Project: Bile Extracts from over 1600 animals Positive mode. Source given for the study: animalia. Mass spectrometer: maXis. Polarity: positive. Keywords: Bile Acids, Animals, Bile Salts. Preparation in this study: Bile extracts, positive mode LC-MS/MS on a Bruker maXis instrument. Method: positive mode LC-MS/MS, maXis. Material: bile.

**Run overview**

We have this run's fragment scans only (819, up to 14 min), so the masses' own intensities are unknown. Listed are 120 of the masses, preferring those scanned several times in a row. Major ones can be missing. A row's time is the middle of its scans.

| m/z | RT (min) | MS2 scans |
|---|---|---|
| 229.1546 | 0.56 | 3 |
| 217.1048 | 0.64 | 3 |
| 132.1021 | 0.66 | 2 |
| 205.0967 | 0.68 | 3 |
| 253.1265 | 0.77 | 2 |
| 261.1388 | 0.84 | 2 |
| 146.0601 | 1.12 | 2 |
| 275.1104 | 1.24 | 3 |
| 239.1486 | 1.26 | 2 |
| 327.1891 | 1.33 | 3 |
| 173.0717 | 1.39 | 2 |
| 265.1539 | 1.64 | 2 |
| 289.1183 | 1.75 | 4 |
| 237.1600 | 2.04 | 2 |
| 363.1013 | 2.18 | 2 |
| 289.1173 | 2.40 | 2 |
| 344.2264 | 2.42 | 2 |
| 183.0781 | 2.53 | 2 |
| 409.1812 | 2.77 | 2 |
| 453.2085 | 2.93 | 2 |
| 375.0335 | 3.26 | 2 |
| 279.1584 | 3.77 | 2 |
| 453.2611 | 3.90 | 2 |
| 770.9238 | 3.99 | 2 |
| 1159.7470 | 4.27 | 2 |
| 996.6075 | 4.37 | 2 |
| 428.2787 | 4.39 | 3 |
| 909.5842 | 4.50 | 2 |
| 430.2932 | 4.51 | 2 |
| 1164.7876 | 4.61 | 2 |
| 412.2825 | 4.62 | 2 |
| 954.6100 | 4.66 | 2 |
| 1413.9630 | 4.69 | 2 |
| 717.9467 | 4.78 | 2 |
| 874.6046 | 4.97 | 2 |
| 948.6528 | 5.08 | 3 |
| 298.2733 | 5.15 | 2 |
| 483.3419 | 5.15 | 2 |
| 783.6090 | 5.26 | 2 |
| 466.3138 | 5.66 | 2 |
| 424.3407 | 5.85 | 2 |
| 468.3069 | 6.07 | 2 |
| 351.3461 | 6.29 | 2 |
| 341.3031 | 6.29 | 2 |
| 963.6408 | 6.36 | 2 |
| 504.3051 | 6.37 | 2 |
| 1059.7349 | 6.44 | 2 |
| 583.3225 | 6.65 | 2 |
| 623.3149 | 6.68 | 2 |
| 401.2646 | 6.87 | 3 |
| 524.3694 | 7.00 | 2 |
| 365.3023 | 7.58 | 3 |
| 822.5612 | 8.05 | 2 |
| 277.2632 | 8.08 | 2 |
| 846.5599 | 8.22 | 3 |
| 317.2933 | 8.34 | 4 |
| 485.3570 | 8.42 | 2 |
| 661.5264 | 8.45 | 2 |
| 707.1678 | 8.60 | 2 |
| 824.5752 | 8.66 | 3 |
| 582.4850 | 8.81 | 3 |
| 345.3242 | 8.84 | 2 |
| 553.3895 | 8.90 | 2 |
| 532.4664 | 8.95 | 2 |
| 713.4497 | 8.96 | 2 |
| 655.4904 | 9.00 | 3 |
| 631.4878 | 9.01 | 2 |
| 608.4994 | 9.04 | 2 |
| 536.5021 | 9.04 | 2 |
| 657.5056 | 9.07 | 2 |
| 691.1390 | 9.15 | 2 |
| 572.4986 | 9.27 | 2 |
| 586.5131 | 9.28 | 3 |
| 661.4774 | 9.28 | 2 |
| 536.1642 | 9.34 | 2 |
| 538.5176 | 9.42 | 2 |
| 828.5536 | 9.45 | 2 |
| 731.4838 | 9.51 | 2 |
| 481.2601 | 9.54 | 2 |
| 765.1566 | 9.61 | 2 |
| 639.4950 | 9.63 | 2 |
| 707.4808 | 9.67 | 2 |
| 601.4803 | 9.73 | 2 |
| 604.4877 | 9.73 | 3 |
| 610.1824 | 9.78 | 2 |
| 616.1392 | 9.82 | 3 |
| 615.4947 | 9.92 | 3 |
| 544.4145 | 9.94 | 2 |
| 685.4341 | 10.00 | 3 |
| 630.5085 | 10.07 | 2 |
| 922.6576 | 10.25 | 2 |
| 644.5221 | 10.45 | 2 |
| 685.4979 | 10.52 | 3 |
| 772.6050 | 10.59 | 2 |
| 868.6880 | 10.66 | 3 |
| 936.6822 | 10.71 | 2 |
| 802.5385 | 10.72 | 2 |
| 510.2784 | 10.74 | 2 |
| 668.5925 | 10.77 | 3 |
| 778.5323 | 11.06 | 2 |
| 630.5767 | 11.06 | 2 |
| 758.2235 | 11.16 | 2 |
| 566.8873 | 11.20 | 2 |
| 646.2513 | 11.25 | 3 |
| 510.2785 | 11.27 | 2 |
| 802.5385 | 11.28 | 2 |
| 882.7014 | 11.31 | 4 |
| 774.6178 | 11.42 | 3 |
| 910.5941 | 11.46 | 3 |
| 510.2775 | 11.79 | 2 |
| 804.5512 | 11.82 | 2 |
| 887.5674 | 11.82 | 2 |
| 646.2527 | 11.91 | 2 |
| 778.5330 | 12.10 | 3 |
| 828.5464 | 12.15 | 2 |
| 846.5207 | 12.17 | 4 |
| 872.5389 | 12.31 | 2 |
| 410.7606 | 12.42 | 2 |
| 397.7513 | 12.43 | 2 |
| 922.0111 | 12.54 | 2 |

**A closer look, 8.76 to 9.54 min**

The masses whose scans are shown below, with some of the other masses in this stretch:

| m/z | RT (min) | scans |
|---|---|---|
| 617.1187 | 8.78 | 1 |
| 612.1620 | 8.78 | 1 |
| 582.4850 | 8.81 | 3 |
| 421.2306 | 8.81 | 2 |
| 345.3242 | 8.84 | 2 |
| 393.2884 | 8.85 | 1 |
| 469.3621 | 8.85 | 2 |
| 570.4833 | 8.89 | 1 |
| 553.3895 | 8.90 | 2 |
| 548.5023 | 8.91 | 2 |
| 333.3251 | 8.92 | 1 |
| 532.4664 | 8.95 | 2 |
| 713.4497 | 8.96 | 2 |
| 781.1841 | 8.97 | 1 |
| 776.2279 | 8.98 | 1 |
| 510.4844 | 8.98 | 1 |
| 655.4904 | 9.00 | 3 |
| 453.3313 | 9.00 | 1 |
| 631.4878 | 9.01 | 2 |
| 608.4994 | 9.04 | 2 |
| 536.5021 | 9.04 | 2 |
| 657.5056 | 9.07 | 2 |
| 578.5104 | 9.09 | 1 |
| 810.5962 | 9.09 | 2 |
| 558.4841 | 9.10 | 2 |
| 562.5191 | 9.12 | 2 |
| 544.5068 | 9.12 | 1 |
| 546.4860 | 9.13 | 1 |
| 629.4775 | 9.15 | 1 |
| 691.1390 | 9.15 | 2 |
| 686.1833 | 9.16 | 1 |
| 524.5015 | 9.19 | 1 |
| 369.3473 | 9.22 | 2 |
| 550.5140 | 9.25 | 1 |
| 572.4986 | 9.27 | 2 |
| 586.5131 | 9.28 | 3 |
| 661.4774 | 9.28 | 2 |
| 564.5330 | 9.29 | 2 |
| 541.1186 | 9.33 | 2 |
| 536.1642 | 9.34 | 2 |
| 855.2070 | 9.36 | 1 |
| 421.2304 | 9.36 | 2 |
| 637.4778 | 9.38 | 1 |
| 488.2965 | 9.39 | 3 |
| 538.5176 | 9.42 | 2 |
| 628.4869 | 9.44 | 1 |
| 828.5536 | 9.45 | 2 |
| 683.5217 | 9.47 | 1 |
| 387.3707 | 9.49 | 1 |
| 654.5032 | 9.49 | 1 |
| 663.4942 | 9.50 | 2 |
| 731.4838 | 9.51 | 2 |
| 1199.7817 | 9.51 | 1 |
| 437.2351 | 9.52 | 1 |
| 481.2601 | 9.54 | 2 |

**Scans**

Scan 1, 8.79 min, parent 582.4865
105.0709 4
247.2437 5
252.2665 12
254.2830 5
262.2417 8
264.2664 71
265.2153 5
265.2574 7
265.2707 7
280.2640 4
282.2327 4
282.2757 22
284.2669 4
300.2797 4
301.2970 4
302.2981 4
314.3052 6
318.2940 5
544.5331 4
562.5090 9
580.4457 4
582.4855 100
Probably Cer 38:6;O3, C38H65NO4, as [M+H-H2O]+.
Assigned peaks:
  m/z 105.0709 C8H9+
  m/z 247.2437 C18H31+
  m/z 252.2665 C17H34N+
  m/z 254.2830 C17H36N+
  m/z 264.2664 C18H34N+
  m/z 265.2153 C17H29O2+
  m/z 280.2640 C18H34NO+
  m/z 314.3052 C19H40NO2+
  m/z 582.4855 C38H64NO3+ (precursor)

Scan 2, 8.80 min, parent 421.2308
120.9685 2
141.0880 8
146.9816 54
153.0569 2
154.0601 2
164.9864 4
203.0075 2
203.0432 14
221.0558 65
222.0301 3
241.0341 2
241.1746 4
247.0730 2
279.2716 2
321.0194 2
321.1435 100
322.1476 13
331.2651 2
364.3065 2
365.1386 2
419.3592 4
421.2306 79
C18H39NaO7P+; most likely C18H39O7P as [M+Na]+. No structure assigned.
Possible structures for C18H39O7P [M+Na]+ (probability):
  Tri(butoxyethyl)phosphate, CCCCOCCOP(=O)(OCCOCCCC)OCCOCCCC (0.17)
  something else (0.83)
Assigned peaks:
  m/z 141.0880 C6H14NaO2+
  m/z 146.9816 C2H5NaO4P+
  m/z 203.0432 C6H13NaO4P+
  m/z 241.1746 C12H26NaO3+
  m/z 321.1435 C12H27NaO6P+
  m/z 421.2306 C18H39NaO7P+ (precursor)

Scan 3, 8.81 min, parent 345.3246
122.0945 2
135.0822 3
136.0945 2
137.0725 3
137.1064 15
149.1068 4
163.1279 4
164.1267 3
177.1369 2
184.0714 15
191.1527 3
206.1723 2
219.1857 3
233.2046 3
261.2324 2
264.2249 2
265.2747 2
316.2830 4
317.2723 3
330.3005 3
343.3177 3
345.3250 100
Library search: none. No confident formula.

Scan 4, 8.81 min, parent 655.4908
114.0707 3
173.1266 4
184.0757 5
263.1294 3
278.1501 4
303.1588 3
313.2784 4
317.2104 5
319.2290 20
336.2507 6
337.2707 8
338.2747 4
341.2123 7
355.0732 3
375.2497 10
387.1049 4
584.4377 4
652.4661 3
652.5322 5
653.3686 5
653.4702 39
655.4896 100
Tentative composition C39H68NaO6+. This scan alone may not settle the call.
Assigned peaks:
  m/z 263.1294 C15H19O4+
  m/z 319.2290 C20H31O3+
  m/z 341.2123 C22H29O3+
  m/z 655.4896 C39H68NaO6+ (precursor)

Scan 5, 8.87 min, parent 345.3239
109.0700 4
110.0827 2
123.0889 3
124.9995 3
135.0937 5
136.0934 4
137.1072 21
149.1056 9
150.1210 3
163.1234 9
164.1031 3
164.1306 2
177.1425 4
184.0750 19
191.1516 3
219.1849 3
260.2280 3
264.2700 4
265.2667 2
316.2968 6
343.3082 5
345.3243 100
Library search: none. No confident formula. Small ions: 137.1072 C8H13N2+.

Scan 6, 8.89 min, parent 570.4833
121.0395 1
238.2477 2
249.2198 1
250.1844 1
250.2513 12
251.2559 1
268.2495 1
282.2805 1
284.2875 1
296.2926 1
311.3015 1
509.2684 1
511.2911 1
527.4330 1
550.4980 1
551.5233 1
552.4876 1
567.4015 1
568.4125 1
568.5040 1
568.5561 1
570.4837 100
Probably Cer 35:3;O2, C35H65NO3, as [M+Na]+. This ion alone may not settle the call.
Assigned peaks:
  m/z 282.2805 C18H36NO+
  m/z 296.2926 C19H38NO+
  m/z 570.4837 C35H65NNaO3+ (precursor)

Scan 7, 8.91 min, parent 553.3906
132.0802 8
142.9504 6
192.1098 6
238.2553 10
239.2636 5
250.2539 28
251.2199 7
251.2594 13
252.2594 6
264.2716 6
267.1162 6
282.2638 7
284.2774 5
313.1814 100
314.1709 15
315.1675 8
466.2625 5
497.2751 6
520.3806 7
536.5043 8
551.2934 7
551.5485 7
Tentative composition C30H58NaO5S+. This scan alone may not settle the call.
Possible structures for C30H58O5S [M+Na]+ (probability):
  Didodecyl 3,3'-sulphinylbispropionate, CCCCCCCCCCCCOC(=O)CC[S+]([O-])CCC(=O)OCCCCCCCCCCCC (0.24)
  something else (0.76)

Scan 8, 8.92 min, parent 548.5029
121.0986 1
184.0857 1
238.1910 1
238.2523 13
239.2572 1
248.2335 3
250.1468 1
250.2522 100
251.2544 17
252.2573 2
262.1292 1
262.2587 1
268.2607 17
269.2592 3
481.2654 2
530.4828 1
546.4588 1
Elutes with scan 6, and together they fit one molecule, C35H65NO3, as [M+Na]+ there and [M+H]+ here. Tentatively the lipid Cer 35:3;O2 (C35H65NO3, [M+H]+).
Assigned peaks:
  m/z 238.2523 C16H32N+
  m/z 250.2522 C17H32N+
  m/z 268.2607 C17H34NO+

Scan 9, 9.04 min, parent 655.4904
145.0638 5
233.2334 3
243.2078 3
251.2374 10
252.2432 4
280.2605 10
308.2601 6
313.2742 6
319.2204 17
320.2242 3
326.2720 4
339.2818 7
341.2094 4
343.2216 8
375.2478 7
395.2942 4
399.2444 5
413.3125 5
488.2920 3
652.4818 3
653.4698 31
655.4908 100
Tentative composition C39H68NaO6+. This ion alone may not settle the call.

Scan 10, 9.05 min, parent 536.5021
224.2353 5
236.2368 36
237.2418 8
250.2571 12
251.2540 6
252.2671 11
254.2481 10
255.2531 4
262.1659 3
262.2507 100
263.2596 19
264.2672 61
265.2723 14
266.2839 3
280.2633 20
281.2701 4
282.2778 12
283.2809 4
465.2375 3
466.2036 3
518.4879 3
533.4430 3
Level 3: Cer 34:2;O2 | C34H65NO3 | [M+H]+.
Assigned peaks:
  m/z 224.2353 C15H30N+
  m/z 236.2368 C16H30N+
  m/z 252.2671 C17H34N+
  m/z 254.2481 C16H32NO+
  m/z 262.2507 C18H32N+
  m/z 264.2672 C18H34N+
  m/z 280.2633 C18H34NO+
  m/z 282.2778 C18H36NO+

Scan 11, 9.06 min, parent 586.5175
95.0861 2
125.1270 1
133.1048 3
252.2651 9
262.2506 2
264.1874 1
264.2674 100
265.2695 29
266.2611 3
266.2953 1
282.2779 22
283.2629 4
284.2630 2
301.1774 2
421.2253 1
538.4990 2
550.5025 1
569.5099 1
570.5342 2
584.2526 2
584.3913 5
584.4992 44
C38H68NO3+; most likely C38H67NO3 as [M+H]+. No structure assigned.
Assigned peaks:
  m/z 264.2674 C18H34N+
  m/z 282.2779 C18H36NO+

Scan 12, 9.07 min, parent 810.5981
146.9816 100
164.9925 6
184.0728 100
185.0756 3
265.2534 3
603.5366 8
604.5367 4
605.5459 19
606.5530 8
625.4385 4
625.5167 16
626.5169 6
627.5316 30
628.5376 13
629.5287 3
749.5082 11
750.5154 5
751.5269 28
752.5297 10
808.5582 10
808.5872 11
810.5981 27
Ion formula C44H86NNaO8P+; adduct and structure open. Class: Glycerophospholipids.
Assigned peaks:
  m/z 146.9816 C2H5NaO4P+
  m/z 164.9925 C2H7NaO5P+
  m/z 751.5269 C41H77NaO8P+ loss of C3H9N
  m/z 810.5981 C44H86NNaO8P+ (precursor)

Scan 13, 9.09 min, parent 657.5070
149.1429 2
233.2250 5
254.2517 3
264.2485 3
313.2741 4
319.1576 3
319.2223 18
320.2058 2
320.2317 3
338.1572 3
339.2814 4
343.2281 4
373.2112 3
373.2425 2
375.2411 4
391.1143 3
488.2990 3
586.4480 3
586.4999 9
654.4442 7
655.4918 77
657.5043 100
Tentative composition C39H70NaO6+. This scan alone may not settle the call.

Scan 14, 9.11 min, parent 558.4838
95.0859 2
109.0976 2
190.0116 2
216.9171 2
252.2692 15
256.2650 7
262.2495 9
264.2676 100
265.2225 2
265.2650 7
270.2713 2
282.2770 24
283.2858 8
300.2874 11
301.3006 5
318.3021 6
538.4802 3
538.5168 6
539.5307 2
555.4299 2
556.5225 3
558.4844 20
Appears at about the same time as scan 10, and the two masses fit one molecule, C34H65NO3, as [M+H]+ there and [M+Na]+ here. [M+Na]+ of Cer 34:2;O2, C34H65NO3. This ion alone may not settle the call.
Assigned peaks:
  m/z 252.2692 C17H34N+
  m/z 256.2650 C16H34NO+
  m/z 262.2495 C16H33NNa+
  m/z 282.2770 C18H36NO+
  m/z 300.2874 C18H38NO2+
  m/z 318.3021 C18H40NO3+
  m/z 558.4844 C34H65NNaO3+ (precursor)

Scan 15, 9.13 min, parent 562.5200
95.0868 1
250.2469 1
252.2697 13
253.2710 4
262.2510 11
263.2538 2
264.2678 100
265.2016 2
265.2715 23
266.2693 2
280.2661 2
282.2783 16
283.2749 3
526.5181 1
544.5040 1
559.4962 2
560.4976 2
Cer 18:1;O2/18:2, C36H67NO3, [M+H]+; ceramide by its class-specific fragments. Double-bond positions are not determined.
Assigned peaks:
  m/z 252.2697 C17H34N+
  m/z 262.2510 C18H32N+
  m/z 264.2678 C18H34N+
  m/z 282.2783 C18H36NO+

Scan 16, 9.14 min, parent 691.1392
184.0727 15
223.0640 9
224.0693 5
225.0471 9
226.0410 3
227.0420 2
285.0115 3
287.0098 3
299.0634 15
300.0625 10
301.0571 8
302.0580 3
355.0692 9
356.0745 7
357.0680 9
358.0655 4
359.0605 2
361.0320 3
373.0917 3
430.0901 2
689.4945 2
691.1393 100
Reads as inorganic or metal-containing ion. This scan alone may not settle the call.

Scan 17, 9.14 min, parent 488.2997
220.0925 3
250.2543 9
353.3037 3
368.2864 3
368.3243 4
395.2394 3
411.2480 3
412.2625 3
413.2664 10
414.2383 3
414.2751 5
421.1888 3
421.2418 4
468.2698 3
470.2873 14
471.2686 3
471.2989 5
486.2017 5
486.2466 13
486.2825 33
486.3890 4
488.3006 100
Tentative composition C26H43NNaO6+. This scan alone may not settle the call.

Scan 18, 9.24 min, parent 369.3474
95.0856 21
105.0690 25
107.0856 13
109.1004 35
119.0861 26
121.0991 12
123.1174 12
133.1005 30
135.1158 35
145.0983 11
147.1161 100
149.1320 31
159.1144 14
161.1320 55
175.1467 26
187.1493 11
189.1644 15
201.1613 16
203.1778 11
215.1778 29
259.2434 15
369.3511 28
Ion formula C27H45+; adduct and structure open. Class: Steroids and steroid derivatives.
Possible structures (probability):
  Cholestan-3-One, CC(C)CCCC(C)C1CCC2C3CCC4CC(=O)CCC4(C)C3CCC12C as [M+H-H2O]+ (0.14)
  5-beta-cholestan-3-beta,6-beta-diol, CC(C)CCCC(C)C1CCC2C3CC(O)C4CC(O)CCC4(C)C3CCC12C as [M+H-2H2O]+ (0.05)
  CC(C)CCCC(C)C1CCC2C3CCC4CC(O)CC(O)C4(C)C3CCC12C as [M+H-2H2O]+ (0.05)
  5alpha-Hydroxycholesterol, CC(C)CCCC(C)C1CCC2C3CCC4(O)CC(O)CCC4(C)C3CCC12C as [M+H-2H2O]+ (0.03)
  5beta-cholestane-3alpha,7alpha-diol, CC(C)CCCC(C)C1CCC2C3C(O)CC4CC(O)CCC4(C)C3CCC12C as [M+H-2H2O]+ (0.03)
  something else (0.70)
Assigned peaks:
  m/z 95.0856 C7H11+
  m/z 105.0690 C8H9+
  m/z 107.0856 C8H11+
  m/z 109.1004 C8H13+
  m/z 119.0861 C9H11+
  m/z 123.1174 C9H15+
  m/z 133.1005 C10H13+
  m/z 135.1158 C10H15+
  m/z 147.1161 C11H15+
  m/z 149.1320 C11H17+
  m/z 161.1320 C12H17+
  m/z 175.1467 C13H19+
  m/z 187.1493 C14H19+
  m/z 189.1644 C14H21+
  m/z 203.1778 C15H23+
  m/z 215.1778 C16H23+
  m/z 259.2434 C19H31+
  m/z 369.3511 C27H45+ (precursor)

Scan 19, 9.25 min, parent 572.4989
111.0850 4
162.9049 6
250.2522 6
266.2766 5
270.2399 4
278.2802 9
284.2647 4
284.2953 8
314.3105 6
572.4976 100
Tentative composition C37H66NO3+. This scan alone may not settle the call.

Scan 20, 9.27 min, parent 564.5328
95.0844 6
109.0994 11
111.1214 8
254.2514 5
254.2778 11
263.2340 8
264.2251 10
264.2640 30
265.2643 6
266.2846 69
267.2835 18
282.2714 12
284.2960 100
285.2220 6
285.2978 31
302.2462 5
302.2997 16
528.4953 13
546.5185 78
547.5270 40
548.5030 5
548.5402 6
C36H70NO3+; most likely C36H69NO3 as [M+H]+. No structure assigned. This scan alone may not settle the call.
Assigned peaks:
  m/z 95.0844 C7H11+
  m/z 109.0994 C8H13+
  m/z 263.2340 C18H31O+
  m/z 266.2846 C18H36N+
  m/z 284.2960 C18H38NO+
  m/z 285.2220 C20H29O+
  m/z 302.2462 C20H32NO+
  m/z 546.5185 C36H68NO2+ loss of H2O
  m/z 548.5030 C35H66NO3+ loss of CH4

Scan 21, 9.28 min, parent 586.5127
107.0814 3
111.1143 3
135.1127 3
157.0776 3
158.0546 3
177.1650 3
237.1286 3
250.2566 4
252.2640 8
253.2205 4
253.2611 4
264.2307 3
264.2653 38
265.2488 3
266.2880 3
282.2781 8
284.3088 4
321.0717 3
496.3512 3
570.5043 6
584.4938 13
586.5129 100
Elutes with scan 20, and together they fit one molecule, C36H69NO3, as [M+H]+ there and [M+Na]+ here. That would make the ion C36H69NNaO3+.
Assigned peaks:
  m/z 177.1650 C13H21+
  m/z 264.2653 C16H35NNa+
  m/z 265.2488 C16H34NaO+
  m/z 282.2781 C18H36NO+
  m/z 586.5129 C36H69NNaO3+ (precursor)

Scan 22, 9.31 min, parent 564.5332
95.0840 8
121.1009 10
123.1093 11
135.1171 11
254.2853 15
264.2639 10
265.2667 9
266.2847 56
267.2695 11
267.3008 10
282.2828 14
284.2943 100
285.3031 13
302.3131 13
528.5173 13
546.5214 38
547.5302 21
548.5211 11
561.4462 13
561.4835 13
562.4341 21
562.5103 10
C36H70NO3+; most likely C36H69NO3 as [M+H]+. No structure assigned. Class: Sphingolipids.
Assigned peaks:
  m/z 95.0840 C7H11+
  m/z 121.1009 C9H13+
  m/z 135.1171 C10H15+
  m/z 254.2853 C17H36N+
  m/z 266.2847 C18H36N+
  m/z 267.2695 C18H35O+
  m/z 284.2943 C18H38NO+
  m/z 528.5173 C36H66NO+ loss of 2 H2O
  m/z 546.5214 C36H68NO2+ loss of H2O

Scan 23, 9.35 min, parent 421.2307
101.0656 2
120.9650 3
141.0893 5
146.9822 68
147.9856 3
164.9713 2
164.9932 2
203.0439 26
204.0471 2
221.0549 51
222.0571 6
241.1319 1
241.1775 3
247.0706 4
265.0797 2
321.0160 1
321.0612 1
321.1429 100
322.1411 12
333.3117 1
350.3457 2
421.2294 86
C18H39NaO7P+; most likely C18H39O7P as [M+Na]+. No structure assigned.
Possible structures for C18H39O7P [M+Na]+ (probability):
  Tri(butoxyethyl)phosphate, CCCCOCCOP(=O)(OCCOCCCC)OCCOCCCC (0.17)
  something else (0.83)
Assigned peaks:
  m/z 146.9822 C2H5NaO4P+
  m/z 203.0439 C6H13NaO4P+
  m/z 321.1429 C12H27NaO6P+
  m/z 421.2294 C18H39NaO7P+ (precursor)

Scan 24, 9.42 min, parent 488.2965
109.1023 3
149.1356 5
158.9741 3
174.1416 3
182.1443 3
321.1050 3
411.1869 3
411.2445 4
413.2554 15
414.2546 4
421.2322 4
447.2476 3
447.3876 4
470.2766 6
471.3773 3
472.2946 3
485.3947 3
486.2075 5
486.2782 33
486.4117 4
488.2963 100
Tentative composition C26H43NNaO6+. This scan alone may not settle the call.

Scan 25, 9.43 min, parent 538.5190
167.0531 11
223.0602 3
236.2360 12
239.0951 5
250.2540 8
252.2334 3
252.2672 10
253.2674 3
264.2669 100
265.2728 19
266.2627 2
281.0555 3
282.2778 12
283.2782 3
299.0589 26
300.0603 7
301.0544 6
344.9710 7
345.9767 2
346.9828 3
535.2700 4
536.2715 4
[M+H]+ of Cer 18:1;O2/16:0, C34H67NO3 (rule-based lipid annotation).
Assigned peaks:
  m/z 236.2360 C16H30N+
  m/z 250.2540 C17H32N+
  m/z 252.2672 C17H34N+
  m/z 264.2669 C18H34N+
  m/z 282.2778 C18H36NO+

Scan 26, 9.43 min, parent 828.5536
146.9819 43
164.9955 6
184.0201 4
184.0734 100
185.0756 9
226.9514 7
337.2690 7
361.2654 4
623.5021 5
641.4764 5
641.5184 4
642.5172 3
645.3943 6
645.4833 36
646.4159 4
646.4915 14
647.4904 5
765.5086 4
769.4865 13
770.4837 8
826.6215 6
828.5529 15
Tentative composition C46H80NNaO8P+. Class: Glycerophospholipids.
Assigned peaks:
  m/z 146.9819 C2H5NaO4P+
  m/z 184.0201 C5H7NNaO5+
  m/z 337.2690 C19H38NaO3+
  m/z 828.5529 C46H80NNaO8P+ (precursor)

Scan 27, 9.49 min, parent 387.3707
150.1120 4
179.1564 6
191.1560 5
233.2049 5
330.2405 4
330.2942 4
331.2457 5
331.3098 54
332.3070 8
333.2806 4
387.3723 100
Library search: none. No confident formula. Precursor loses C4H8 to 331.3098. Small ions: 150.1120 C6H16NO3+.

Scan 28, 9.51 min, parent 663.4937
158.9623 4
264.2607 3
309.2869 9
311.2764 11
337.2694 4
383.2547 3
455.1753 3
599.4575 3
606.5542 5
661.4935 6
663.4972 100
Tentative composition C36H72O8P+. This scan alone may not settle the call.

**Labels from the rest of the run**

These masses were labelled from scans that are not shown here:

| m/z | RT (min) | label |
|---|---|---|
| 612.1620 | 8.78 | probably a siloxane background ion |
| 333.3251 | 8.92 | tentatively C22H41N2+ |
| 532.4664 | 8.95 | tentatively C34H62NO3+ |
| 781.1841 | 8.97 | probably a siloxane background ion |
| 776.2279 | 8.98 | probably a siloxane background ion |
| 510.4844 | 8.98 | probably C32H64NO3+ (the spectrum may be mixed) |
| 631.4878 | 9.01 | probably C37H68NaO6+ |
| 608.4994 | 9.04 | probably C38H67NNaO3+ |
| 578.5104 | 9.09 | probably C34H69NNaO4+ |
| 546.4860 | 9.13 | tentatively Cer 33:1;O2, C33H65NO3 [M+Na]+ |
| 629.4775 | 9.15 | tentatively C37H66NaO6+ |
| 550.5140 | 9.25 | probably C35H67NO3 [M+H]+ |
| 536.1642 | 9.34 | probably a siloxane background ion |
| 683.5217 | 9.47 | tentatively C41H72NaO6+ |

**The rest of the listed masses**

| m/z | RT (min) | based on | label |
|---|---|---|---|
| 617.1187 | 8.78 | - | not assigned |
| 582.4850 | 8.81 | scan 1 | likely Cer 38:6;O3, C38H65NO4 [M+H-H2O]+ |
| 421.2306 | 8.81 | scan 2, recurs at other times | probably C18H39O7P [M+Na]+ (perhaps background, or a peak's tail) |
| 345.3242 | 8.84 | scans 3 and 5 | not assigned |
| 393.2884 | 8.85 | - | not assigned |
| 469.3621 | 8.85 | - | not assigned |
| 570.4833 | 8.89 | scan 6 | likely Cer 35:3;O2, C35H65NO3 [M+Na]+ |
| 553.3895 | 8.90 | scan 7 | tentatively C30H58NaO5S+ |
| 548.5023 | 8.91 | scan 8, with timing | probably [M+H]+ of the molecule that gives 570.4833 (likely Cer 35:3;O2) |
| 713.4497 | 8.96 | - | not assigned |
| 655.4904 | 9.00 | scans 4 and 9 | tentatively C39H68NaO6+ |
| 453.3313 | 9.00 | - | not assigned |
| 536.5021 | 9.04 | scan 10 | Cer 34:2;O2, C34H65NO3 [M+H]+ |
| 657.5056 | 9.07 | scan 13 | tentatively C39H70NaO6+ |
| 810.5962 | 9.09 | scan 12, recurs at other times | C44H86NNaO8P+ (perhaps background, or a peak's tail) |
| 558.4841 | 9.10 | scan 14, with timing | probably [M+Na]+ of the molecule that gives 536.5021 (Cer 34:2;O2) |
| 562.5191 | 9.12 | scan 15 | Cer 18:1;O2/18:2, C36H67NO3 [M+H]+ |
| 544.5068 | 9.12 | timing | probably [M+H-H2O]+ of the molecule that gives 562.5191 (Cer 18:1;O2/18:2) |
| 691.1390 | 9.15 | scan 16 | probably an inorganic or metal-containing ion |
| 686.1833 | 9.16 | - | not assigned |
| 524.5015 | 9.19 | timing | probably [M+H]+ of the molecule that gives 546.4860 (tentatively Cer 33:1;O2) |
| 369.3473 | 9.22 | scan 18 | C27H45+ |
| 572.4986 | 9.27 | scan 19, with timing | tentatively C37H66NO3+, though it may just be [M+Na]+ of the molecule that gives 550.5140 (C35H67NO3) |
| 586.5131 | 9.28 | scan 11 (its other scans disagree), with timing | probably C38H67NO3 [M+H]+, though it may just be [M+Na]+ of the molecule that gives 564.5330 (C36H69NO3) |
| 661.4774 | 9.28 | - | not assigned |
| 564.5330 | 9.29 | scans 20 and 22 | probably C36H69NO3 [M+H]+ |
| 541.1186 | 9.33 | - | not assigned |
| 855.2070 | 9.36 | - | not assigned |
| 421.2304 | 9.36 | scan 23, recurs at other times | probably C18H39O7P [M+Na]+ (perhaps background, or a peak's tail) |
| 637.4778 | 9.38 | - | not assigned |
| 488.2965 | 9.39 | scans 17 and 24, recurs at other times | tentatively C26H43NNaO6+ (perhaps background, or a peak's tail) |
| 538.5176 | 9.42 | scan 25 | Cer 18:1;O2/16:0, C34H67NO3 [M+H]+ |
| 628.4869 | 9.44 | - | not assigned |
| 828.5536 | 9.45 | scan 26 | tentatively C46H80NNaO8P+ |
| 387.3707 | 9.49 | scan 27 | not assigned |
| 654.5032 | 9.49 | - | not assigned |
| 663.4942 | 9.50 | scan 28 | tentatively C36H72O8P+ |
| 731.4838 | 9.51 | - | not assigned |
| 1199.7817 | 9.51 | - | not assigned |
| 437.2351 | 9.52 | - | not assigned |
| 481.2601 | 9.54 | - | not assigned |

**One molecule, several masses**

- At 8.89 min, 2 masses probably come from one molecule, likely Cer 35:3;O2 (C35H65NO3): 570.4833 [M+Na]+ and 548.5023 [M+H]+.
- At 9.04 min, 2 masses probably come from one molecule, Cer 34:2;O2 (C34H65NO3): 536.5021 [M+H]+ and 558.4841 [M+Na]+.
- At 9.12 min, 2 masses probably come from one molecule, Cer 18:1;O2/18:2 (C36H67NO3): 562.5191 [M+H]+ and 544.5068 [M+H-H2O]+.
- At 9.13 min, 2 masses probably come from one molecule, tentatively Cer 33:1;O2 (C33H65NO3): 546.4860 [M+Na]+ and 524.5015 [M+H]+.